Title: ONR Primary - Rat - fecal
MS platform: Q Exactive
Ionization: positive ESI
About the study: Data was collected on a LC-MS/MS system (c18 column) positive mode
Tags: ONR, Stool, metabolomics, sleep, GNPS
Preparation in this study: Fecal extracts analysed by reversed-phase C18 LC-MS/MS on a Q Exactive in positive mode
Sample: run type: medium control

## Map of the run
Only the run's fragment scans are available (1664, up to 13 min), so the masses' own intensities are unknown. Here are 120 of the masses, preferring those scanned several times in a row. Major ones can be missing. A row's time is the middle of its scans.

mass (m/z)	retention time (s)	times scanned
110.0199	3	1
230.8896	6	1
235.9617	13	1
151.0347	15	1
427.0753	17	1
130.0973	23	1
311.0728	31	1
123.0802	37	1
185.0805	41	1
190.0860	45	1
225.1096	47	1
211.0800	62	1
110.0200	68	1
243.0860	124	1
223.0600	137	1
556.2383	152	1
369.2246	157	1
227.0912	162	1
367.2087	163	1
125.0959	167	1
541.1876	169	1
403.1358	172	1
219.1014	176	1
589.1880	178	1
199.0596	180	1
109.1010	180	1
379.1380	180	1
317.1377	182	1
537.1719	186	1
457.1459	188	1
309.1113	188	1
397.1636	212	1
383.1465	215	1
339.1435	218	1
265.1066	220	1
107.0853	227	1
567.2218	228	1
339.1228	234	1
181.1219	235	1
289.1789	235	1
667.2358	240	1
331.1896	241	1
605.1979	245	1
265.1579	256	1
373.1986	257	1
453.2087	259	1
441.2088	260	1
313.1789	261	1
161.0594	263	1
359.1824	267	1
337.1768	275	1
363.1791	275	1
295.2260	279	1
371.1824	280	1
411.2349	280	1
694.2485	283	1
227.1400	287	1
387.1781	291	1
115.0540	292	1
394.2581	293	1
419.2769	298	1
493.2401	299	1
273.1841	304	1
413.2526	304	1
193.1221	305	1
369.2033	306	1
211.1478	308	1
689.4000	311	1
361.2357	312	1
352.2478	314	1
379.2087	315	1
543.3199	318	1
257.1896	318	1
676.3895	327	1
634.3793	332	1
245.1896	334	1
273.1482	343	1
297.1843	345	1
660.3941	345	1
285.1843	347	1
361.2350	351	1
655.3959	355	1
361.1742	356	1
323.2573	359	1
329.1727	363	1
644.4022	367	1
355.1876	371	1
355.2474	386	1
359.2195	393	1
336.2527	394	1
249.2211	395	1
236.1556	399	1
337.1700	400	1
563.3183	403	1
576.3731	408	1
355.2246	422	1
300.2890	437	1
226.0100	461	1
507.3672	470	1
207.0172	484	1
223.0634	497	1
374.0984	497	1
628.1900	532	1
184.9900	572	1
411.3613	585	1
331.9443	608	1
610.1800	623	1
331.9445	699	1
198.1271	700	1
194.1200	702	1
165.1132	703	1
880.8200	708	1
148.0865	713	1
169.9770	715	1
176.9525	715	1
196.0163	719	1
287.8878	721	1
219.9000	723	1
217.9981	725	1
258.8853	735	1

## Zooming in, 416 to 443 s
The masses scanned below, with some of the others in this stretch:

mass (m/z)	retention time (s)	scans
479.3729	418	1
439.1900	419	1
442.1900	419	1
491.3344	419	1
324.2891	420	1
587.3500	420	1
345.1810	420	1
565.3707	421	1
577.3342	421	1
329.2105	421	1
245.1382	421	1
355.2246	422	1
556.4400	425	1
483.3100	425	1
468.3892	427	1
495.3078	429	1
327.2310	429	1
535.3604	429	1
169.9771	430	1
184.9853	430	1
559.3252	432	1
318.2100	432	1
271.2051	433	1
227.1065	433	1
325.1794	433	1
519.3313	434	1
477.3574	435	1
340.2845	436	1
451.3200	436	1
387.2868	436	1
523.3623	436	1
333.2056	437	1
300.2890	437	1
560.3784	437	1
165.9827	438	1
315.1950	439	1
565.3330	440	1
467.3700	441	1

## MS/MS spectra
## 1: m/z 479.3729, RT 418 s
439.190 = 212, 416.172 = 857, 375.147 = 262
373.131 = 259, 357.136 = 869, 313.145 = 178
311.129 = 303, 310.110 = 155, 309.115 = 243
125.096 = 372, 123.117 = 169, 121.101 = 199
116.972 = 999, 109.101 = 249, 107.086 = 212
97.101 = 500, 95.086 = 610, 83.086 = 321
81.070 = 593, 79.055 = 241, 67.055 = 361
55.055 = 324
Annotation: Fragments with one fitting formula: 125.096 C8H13O+, 123.117 C9H15+, 121.101 C9H13+, 109.101 C8H13+, 107.086 C8H11+, 97.101 C7H13+, 95.086 C7H11+, 83.086 C6H11+, 81.070 C6H9+, 79.055 C6H7+, 67.055 C5H7+, 55.055 C4H7+.

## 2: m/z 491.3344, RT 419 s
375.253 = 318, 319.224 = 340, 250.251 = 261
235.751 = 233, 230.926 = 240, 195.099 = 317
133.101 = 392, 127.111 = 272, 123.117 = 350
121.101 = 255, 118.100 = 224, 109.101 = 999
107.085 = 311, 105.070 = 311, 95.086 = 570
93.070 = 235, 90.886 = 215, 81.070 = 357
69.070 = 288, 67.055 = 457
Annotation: Fragments with one fitting formula: 133.101 C10H13+, 127.111 C8H15O+, 123.117 C9H15+, 121.101 C9H13+, 109.101 C8H13+, 107.085 C8H11+, 105.070 C8H9+, 95.086 C7H11+, 93.070 C7H9+, 81.070 C6H9+, 69.070 C5H9+, 67.055 C5H7+. Tentative formulas, best first: C29H47O6+ 0.10.

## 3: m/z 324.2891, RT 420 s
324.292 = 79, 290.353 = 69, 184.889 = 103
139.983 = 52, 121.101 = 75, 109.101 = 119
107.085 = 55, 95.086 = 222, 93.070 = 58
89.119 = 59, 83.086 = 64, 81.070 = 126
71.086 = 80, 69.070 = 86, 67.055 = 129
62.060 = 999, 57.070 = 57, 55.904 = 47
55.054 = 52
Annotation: [M+H]+ of NAE 18:2, C20H37NO2.
Peak assignments:
m/z 55.054 C4H7+
m/z 57.070 C4H9+
m/z 62.060 C2H8NO+
m/z 67.055 C5H7+
m/z 69.070 C5H9+
m/z 71.086 C5H11+
m/z 81.070 C6H9+
m/z 83.086 C6H11+
m/z 93.070 C7H9+
m/z 95.086 C7H11+
m/z 107.085 C8H11+
m/z 109.101 C8H13+
m/z 121.101 C9H13+
m/z 324.292 C20H38NO2+ precursor

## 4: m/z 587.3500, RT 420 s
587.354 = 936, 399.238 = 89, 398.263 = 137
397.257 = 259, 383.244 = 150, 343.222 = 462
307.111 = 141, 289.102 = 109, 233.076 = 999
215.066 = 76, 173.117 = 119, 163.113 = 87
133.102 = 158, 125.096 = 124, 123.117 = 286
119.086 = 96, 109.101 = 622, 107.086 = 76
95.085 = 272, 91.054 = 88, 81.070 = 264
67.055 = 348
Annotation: Fragments with one fitting formula: 133.102 C10H13+, 125.096 C8H13O+, 123.117 C9H15+, 119.086 C9H11+, 109.101 C8H13+, 107.086 C8H11+, 95.085 C7H11+, 91.054 C7H7+, 81.070 C6H9+, 67.055 C5H7+.

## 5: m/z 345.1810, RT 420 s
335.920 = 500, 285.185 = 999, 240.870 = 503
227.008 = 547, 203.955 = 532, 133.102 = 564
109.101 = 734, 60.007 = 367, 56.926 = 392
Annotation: Tentative composition C19H25N2O4+. This scan alone may not settle the call.

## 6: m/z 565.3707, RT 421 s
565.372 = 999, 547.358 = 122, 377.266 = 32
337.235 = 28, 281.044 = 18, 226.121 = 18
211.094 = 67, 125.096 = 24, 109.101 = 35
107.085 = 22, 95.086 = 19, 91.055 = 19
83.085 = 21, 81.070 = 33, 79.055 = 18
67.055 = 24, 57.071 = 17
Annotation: Tentative composition C30H54NaO8+.
Peak assignments:
m/z 57.071 C4H9+
m/z 67.055 C5H7+
m/z 79.055 C6H7+
m/z 81.070 C6H9+
m/z 83.085 C6H11+
m/z 91.055 C7H7+
m/z 95.086 C7H11+
m/z 107.085 C8H11+
m/z 109.101 C8H13+
m/z 125.096 C8H13O+
m/z 211.094 C9H16NaO4+
m/z 226.121 C12H18O4+•
m/z 337.235 C18H34NaO4+
m/z 377.266 C21H38NaO4+
m/z 565.372 C30H54NaO8+ precursor

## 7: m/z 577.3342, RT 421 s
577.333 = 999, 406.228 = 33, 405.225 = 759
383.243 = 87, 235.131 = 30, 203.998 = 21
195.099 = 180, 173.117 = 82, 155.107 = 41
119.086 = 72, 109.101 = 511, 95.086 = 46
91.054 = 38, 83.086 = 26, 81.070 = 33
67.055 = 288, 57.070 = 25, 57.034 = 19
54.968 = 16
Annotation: Tentative composition C30H50NaO9+.
Peak assignments:
m/z 67.055 C5H7+
m/z 81.070 C6H9+
m/z 91.054 C7H7+
m/z 95.086 C7H11+
m/z 109.101 C8H13+
m/z 119.086 C9H11+
m/z 155.107 C9H15O2+
m/z 173.117 C9H17O3+
m/z 195.099 C9H16NaO3+
m/z 235.131 C12H20NaO3+
m/z 383.243 C21H35O6+
m/z 405.225 C21H34NaO6+
m/z 577.333 C30H50NaO9+ precursor

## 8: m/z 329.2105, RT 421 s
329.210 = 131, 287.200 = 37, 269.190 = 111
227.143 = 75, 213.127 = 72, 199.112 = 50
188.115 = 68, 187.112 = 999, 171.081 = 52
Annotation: Composition C21H29O3+; not identified further.
Peak assignments:
m/z 171.081 C12H11O+
m/z 187.112 C13H15O+
m/z 199.112 C14H15O+
m/z 213.127 C15H17O+
m/z 227.143 C16H19O+
m/z 269.190 C19H25O+ loss of C2H4O2
m/z 329.210 C21H29O3+ precursor

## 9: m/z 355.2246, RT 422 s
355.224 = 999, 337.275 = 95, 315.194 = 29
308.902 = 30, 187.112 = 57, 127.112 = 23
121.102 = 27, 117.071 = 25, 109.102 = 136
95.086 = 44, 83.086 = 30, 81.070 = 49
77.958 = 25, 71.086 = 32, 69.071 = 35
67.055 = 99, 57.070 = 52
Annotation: Fragments with one fitting formula: 127.112 C8H15O+, 121.102 C9H13+, 109.102 C8H13+, 95.086 C7H11+, 83.086 C6H11+, 81.070 C6H9+, 71.086 C5H11+.

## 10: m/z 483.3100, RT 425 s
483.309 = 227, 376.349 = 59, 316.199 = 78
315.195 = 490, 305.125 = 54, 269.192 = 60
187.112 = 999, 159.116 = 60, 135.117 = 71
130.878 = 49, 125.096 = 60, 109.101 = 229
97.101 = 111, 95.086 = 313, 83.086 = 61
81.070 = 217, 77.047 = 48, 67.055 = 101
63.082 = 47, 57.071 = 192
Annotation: Tentative formulas, best first: C30H43O5+ 0.84. Assuming C30H43O5+: assigned ions: 315.195 C20H27O3+, 187.112 C13H15O+, 159.116 C12H15+, 135.117 C10H15+, 125.096 C8H13O+, 109.101 C8H13+, 97.101 C7H13+, 95.086 C7H11+, 83.086 C6H11+, 81.070 C6H9+, 67.055 C5H7+, 57.071 C4H9+.

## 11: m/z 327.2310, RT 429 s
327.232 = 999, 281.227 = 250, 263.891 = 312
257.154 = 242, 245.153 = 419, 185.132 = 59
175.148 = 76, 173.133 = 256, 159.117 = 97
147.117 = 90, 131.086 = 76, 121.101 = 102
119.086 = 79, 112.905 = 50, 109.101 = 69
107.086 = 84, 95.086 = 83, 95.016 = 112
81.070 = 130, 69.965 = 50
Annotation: Composition C22H31O2+; not identified further.
Peak assignments:
m/z 81.070 C6H9+
m/z 95.086 C7H11+
m/z 107.086 C8H11+
m/z 109.101 C8H13+
m/z 119.086 C9H11+
m/z 121.101 C9H13+
m/z 131.086 C10H11+
m/z 147.117 C11H15+
m/z 159.117 C12H15+
m/z 173.133 C13H17+
m/z 175.148 C13H19+
m/z 185.132 C14H17+
m/z 245.153 C16H21O2+ loss of C6H10
m/z 257.154 C17H21O2+ loss of C5H10
m/z 281.227 C21H29+ loss of CH2O2
m/z 327.232 C22H31O2+ precursor

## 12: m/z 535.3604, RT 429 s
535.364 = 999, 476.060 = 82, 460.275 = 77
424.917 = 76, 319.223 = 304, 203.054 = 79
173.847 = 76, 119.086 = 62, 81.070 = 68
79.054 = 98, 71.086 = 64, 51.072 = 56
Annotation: Fragments with one fitting formula: 119.086 C9H11+, 81.070 C6H9+, 79.054 C6H7+, 71.086 C5H11+.

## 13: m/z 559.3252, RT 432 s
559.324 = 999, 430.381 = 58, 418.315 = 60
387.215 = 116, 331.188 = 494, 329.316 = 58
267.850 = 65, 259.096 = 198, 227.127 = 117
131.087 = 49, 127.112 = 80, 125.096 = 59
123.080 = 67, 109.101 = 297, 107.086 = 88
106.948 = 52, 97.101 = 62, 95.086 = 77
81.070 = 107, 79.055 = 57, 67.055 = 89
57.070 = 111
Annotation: Tentative composition C30H48NaO8+. Another ion of the same compound would help confirm this.
Peak assignments:
m/z 57.070 C4H9+
m/z 67.055 C5H7+
m/z 79.055 C6H7+
m/z 81.070 C6H9+
m/z 95.086 C7H11+
m/z 97.101 C7H13+
m/z 107.086 C8H11+
m/z 109.101 C8H13+
m/z 123.080 C8H11O+
m/z 125.096 C8H13O+
m/z 127.112 C8H15O+
m/z 227.127 C12H19O4+
m/z 259.096 C15H15O4+
m/z 331.188 C18H28NaO4+
m/z 387.215 C21H32NaO5+
m/z 559.324 C30H48NaO8+ precursor

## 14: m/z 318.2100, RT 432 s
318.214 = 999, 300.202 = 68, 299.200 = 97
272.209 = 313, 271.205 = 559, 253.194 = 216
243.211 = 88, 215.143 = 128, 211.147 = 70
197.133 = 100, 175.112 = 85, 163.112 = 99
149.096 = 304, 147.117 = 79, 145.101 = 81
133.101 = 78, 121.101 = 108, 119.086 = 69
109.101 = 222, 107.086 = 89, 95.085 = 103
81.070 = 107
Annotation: Fragments with one fitting formula: 109.101 C8H13+, 107.086 C8H11+, 95.085 C7H11+, 81.070 C6H9+.

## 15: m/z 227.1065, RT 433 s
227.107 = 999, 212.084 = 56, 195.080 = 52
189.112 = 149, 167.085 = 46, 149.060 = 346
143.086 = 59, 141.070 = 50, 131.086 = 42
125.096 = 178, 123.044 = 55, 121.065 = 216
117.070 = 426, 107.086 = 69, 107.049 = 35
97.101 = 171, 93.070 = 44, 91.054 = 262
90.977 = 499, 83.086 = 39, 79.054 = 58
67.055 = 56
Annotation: Composition C15H15O2+; not identified further.
Structure candidates for C15H14O2 [M+H]+, most likely first:
Pinosylvin methyl ether, COc1cc(O)cc(C=Cc2ccccc2)c1: 0.33
none of these: 0.67
Peak assignments:
m/z 67.055 C5H7+
m/z 79.054 C6H7+
m/z 91.054 C7H7+
m/z 93.070 C7H9+
m/z 107.049 C7H7O+
m/z 107.086 C8H11+
m/z 117.070 C9H9+
m/z 121.065 C8H9O+
m/z 123.044 C7H7O2+
m/z 131.086 C10H11+ loss of C5H4O2
m/z 141.070 C11H9+ loss of C4H6O2
m/z 143.086 C11H11+ loss of C4H4O2
m/z 149.060 C9H9O2+ loss of C6H6
m/z 167.085 C13H11+ loss of C2H4O2
m/z 195.080 C14H11O+ loss of CH4O
m/z 212.084 C14H12O2+•
m/z 227.107 C15H15O2+ precursor

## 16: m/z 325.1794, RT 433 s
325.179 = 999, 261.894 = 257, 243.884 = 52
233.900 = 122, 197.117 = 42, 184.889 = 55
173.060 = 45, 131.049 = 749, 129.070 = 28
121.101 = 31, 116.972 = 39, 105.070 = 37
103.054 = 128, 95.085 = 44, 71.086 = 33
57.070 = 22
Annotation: Composition C21H25O3+; not identified further.
Peak assignments:
m/z 71.086 C5H11+
m/z 95.085 C7H11+
m/z 103.054 C8H7+
m/z 105.070 C8H9+
m/z 121.101 C9H13+
m/z 131.049 C9H7O+
m/z 173.060 C11H9O2+
m/z 197.117 C11H17O3+
m/z 325.179 C21H25O3+ precursor

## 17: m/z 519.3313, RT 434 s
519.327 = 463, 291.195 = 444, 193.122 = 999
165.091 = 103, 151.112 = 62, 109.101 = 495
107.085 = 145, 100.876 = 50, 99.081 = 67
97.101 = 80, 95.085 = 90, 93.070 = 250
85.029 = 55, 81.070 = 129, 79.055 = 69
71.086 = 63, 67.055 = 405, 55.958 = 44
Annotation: Tentative composition C30H47O7+. Another ion of the same compound would help confirm this.
Peak assignments:
m/z 67.055 C5H7+
m/z 71.086 C5H11+
m/z 79.055 C6H7+
m/z 81.070 C6H9+
m/z 85.029 C4H5O2+
m/z 93.070 C7H9+
m/z 95.085 C7H11+
m/z 97.101 C7H13+
m/z 99.081 C6H11O+
m/z 107.085 C8H11+
m/z 109.101 C8H13+
m/z 151.112 C10H15O+
m/z 165.091 C10H13O2+
m/z 193.122 C12H17O2+
m/z 291.195 C18H27O3+
m/z 519.327 C30H47O7+ precursor

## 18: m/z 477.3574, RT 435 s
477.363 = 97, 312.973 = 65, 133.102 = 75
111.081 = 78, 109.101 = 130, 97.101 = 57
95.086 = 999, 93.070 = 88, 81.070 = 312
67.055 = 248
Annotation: Tentative composition C29H49O5+. This scan alone may not settle the call.
Peak assignments:
m/z 67.055 C5H7+
m/z 81.070 C6H9+
m/z 93.070 C7H9+
m/z 95.086 C7H11+
m/z 97.101 C7H13+
m/z 109.101 C8H13+
m/z 111.081 C7H11O+
m/z 133.102 C10H13+
m/z 477.363 C29H49O5+ precursor

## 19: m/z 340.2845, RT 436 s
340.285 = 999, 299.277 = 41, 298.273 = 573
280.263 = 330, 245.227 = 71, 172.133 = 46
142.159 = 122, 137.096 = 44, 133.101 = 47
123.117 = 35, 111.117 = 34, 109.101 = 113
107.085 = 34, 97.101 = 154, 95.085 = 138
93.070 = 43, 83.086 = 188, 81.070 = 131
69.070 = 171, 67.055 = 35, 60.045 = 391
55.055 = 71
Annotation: Composition C20H38NO3+; not identified further.
Peak assignments:
m/z 55.055 C4H7+
m/z 60.045 C2H6NO+
m/z 67.055 C5H7+
m/z 69.070 C5H9+
m/z 81.070 C6H9+
m/z 83.086 C6H11+
m/z 93.070 C7H9+
m/z 95.085 C7H11+
m/z 97.101 C7H13+
m/z 107.085 C8H11+
m/z 109.101 C8H13+
m/z 111.117 C8H15+
m/z 123.117 C9H15+
m/z 133.101 C10H13+
m/z 137.096 C9H13O+
m/z 142.159 C9H20N+
m/z 172.133 C9H18NO2+
m/z 245.227 C18H29+
m/z 280.263 C18H34NO+ loss of C2H4O2
m/z 298.273 C18H36NO2+ loss of C2H2O
m/z 340.285 C20H38NO3+ precursor

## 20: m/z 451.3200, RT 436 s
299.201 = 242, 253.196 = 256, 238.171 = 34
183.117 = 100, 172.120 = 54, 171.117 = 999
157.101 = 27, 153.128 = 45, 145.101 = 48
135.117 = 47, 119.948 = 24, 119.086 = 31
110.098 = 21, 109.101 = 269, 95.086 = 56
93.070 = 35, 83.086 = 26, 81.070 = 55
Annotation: Tentative composition C30H43O3+.
Peak assignments:
m/z 81.070 C6H9+
m/z 95.086 C7H11+
m/z 109.101 C8H13+
m/z 135.117 C10H15+
m/z 145.101 C11H13+
m/z 171.117 C13H15+
m/z 183.117 C14H15+
m/z 253.196 C19H25+
m/z 299.201 C20H27O2+

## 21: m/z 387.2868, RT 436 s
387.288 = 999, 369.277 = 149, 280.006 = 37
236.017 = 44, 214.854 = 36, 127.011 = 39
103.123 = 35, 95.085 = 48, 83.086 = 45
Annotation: Precursor loses H2O to 369.277. Fragments with one fitting formula: 103.123 C5H15N2+, 95.085 C7H11+, 83.086 C6H11+. Tentative formulas, best first: C21H35N6O+ 0.34.

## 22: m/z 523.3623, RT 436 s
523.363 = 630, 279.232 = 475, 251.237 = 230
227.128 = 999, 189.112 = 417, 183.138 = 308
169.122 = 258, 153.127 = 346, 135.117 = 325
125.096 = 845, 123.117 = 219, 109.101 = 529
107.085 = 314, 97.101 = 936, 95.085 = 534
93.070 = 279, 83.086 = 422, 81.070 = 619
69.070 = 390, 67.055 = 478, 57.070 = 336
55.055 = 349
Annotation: Precursor ion composition C30H51O7+; no structure assigned.
Peak assignments:
m/z 55.055 C4H7+
m/z 57.070 C4H9+
m/z 67.055 C5H7+
m/z 69.070 C5H9+
m/z 81.070 C6H9+
m/z 83.086 C6H11+
m/z 93.070 C7H9+
m/z 95.085 C7H11+
m/z 97.101 C7H13+
m/z 107.085 C8H11+
m/z 109.101 C8H13+
m/z 123.117 C9H15+
m/z 125.096 C8H13O+
m/z 135.117 C10H15+
m/z 153.127 C10H17O+
m/z 169.122 C10H17O2+
m/z 183.138 C11H19O2+
m/z 189.112 C9H17O4+
m/z 227.128 C12H19O4+
m/z 251.237 C17H31O+
m/z 279.232 C18H31O2+
m/z 523.363 C30H51O7+ precursor

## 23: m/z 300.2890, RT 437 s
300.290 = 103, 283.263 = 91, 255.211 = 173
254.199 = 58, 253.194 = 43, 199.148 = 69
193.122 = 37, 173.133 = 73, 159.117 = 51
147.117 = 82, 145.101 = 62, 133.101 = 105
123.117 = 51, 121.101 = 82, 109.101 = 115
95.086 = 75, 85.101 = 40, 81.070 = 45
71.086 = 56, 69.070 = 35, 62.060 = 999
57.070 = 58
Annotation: Lipid: NAE 16:0 (C18H37NO2, [M+H]+). Branching and the place of the chain on the backbone are not determined.
Peak assignments:
m/z 57.070 C4H9+
m/z 62.060 C2H8NO+
m/z 71.086 C5H11+
m/z 81.070 C6H9+
m/z 95.086 C7H11+
m/z 109.101 C8H13+
m/z 121.101 C9H13+
m/z 123.117 C9H15+
m/z 133.101 C10H13+
m/z 147.117 C11H15+
m/z 283.263 C18H35O2+ loss of NH3
m/z 300.290 C18H38NO2+ precursor

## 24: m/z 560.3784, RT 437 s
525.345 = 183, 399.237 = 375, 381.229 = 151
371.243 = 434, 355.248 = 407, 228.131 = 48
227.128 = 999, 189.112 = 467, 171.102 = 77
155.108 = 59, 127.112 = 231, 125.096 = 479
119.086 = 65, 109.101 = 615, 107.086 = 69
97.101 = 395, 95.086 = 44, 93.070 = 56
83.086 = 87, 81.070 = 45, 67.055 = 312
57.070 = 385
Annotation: Tentative composition C29H54NO9+.
Peak assignments:
m/z 57.070 C4H9+
m/z 67.055 C5H7+
m/z 81.070 C6H9+
m/z 83.086 C6H11+
m/z 93.070 C7H9+
m/z 95.086 C7H11+
m/z 97.101 C7H13+
m/z 107.086 C8H11+
m/z 109.101 C8H13+
m/z 119.086 C9H11+
m/z 125.096 C8H13O+
m/z 127.112 C8H15O+
m/z 171.102 C9H15O3+
m/z 189.112 C9H17O4+
m/z 227.128 C12H19O4+
m/z 355.248 C20H35O5+
m/z 371.243 C20H35O6+
m/z 399.237 C21H35O7+

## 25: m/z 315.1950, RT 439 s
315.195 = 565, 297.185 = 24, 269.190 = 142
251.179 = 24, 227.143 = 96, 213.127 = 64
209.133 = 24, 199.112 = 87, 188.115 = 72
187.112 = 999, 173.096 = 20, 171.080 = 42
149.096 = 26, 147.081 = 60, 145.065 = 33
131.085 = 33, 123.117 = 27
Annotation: [M+H]+, C20H26O3, CC(C)c1ccc2c(c1)C(=O)CC1C(C)(C(=O)O)CCCC21C, 1,4a-dimethyl-9-oxo-7-propan-2-yl-3,4,10,10a-tetrahydro-2H-phenanthrene-1-carboxylic acid [level 2].
Peak assignments:
m/z 131.085 C10H11+
m/z 145.065 C10H9O+
m/z 147.081 C10H11O+
m/z 171.080 C12H11O+
m/z 173.096 C12H13O+
m/z 187.112 C13H15O+
m/z 199.112 C14H15O+
m/z 209.133 C16H17+
m/z 213.127 C15H17O+
m/z 227.143 C16H19O+ loss of C4H8O2
m/z 251.179 C19H23+ loss of CH2O2 + H2O
m/z 269.190 C19H25O+ loss of CH2O2
m/z 315.195 C20H27O3+ precursor

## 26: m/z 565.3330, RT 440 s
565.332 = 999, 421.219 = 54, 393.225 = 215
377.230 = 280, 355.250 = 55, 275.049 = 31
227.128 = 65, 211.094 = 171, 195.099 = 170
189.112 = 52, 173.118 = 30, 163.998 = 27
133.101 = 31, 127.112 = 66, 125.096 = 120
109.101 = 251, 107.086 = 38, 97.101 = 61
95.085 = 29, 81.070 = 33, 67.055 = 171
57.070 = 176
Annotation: Tentative composition C29H50NaO9+.
Peak assignments:
m/z 57.070 C4H9+
m/z 67.055 C5H7+
m/z 81.070 C6H9+
m/z 95.085 C7H11+
m/z 97.101 C7H13+
m/z 107.086 C8H11+
m/z 109.101 C8H13+
m/z 125.096 C8H13O+
m/z 127.112 C8H15O+
m/z 133.101 C10H13+
m/z 173.118 C9H17O3+
m/z 189.112 C9H17O4+
m/z 195.099 C9H16NaO3+
m/z 211.094 C9H16NaO4+
m/z 227.128 C12H19O4+
m/z 377.230 C20H34NaO5+
m/z 393.225 C20H34NaO6+
m/z 421.219 C21H34NaO7+
m/z 565.332 C29H50NaO9+ precursor

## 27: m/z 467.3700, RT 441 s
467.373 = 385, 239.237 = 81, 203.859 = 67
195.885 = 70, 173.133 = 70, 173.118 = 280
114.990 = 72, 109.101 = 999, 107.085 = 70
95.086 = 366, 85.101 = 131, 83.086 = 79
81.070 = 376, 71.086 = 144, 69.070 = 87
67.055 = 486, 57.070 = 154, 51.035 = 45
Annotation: Tentative composition C28H51O5+.
Peak assignments:
m/z 57.070 C4H9+
m/z 67.055 C5H7+
m/z 69.070 C5H9+
m/z 71.086 C5H11+
m/z 81.070 C6H9+
m/z 83.086 C6H11+
m/z 85.101 C6H13+
m/z 95.086 C7H11+
m/z 107.085 C8H11+
m/z 109.101 C8H13+
m/z 173.118 C9H17O3+
m/z 173.133 C13H17+
m/z 239.237 C16H31O+
m/z 467.373 C28H51O5+ precursor

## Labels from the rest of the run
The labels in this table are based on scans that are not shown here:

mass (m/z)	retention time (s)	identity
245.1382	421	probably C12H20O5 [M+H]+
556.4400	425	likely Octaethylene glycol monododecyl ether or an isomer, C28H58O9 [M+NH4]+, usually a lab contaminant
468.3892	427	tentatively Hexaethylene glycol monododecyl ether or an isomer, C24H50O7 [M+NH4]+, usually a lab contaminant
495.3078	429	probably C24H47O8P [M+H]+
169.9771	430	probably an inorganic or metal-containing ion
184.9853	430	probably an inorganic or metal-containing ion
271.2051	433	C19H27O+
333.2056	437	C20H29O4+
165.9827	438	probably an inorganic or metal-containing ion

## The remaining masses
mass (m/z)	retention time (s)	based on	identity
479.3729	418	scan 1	unlabelled
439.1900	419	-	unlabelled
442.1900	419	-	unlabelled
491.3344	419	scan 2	unlabelled
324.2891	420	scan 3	NAE 18:2, C20H37NO2 [M+H]+
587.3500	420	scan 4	unlabelled
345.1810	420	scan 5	tentatively C19H25N2O4+
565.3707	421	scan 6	tentatively C30H54NaO8+
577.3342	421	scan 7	tentatively C30H50NaO9+
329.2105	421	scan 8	C21H29O3+
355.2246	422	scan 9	unlabelled
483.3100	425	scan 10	unlabelled
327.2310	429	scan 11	C22H31O2+
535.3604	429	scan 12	unlabelled
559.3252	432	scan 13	tentatively C30H48NaO8+
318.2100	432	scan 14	unlabelled
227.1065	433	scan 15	C15H15O2+
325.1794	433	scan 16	C21H25O3+
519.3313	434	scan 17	tentatively C30H47O7+
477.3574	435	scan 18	tentatively C29H49O5+
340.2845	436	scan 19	C20H38NO3+
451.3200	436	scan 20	tentatively C30H43O3+
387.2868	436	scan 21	unlabelled
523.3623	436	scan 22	C30H51O7+
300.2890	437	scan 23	NAE 16:0, C18H37NO2 [M+H]+
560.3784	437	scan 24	tentatively C29H54NO9+
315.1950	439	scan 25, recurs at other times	putatively 1,4a-dimethyl-9-oxo-7-propan-2-yl-3,4,10,10a-tetrahydro-2H-phenanthrene-1-carboxylic acid, C20H26O3 [M+H]+ (perhaps background, or a peak's tail)
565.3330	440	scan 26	tentatively C29H50NaO9+
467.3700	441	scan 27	tentatively C28H51O5+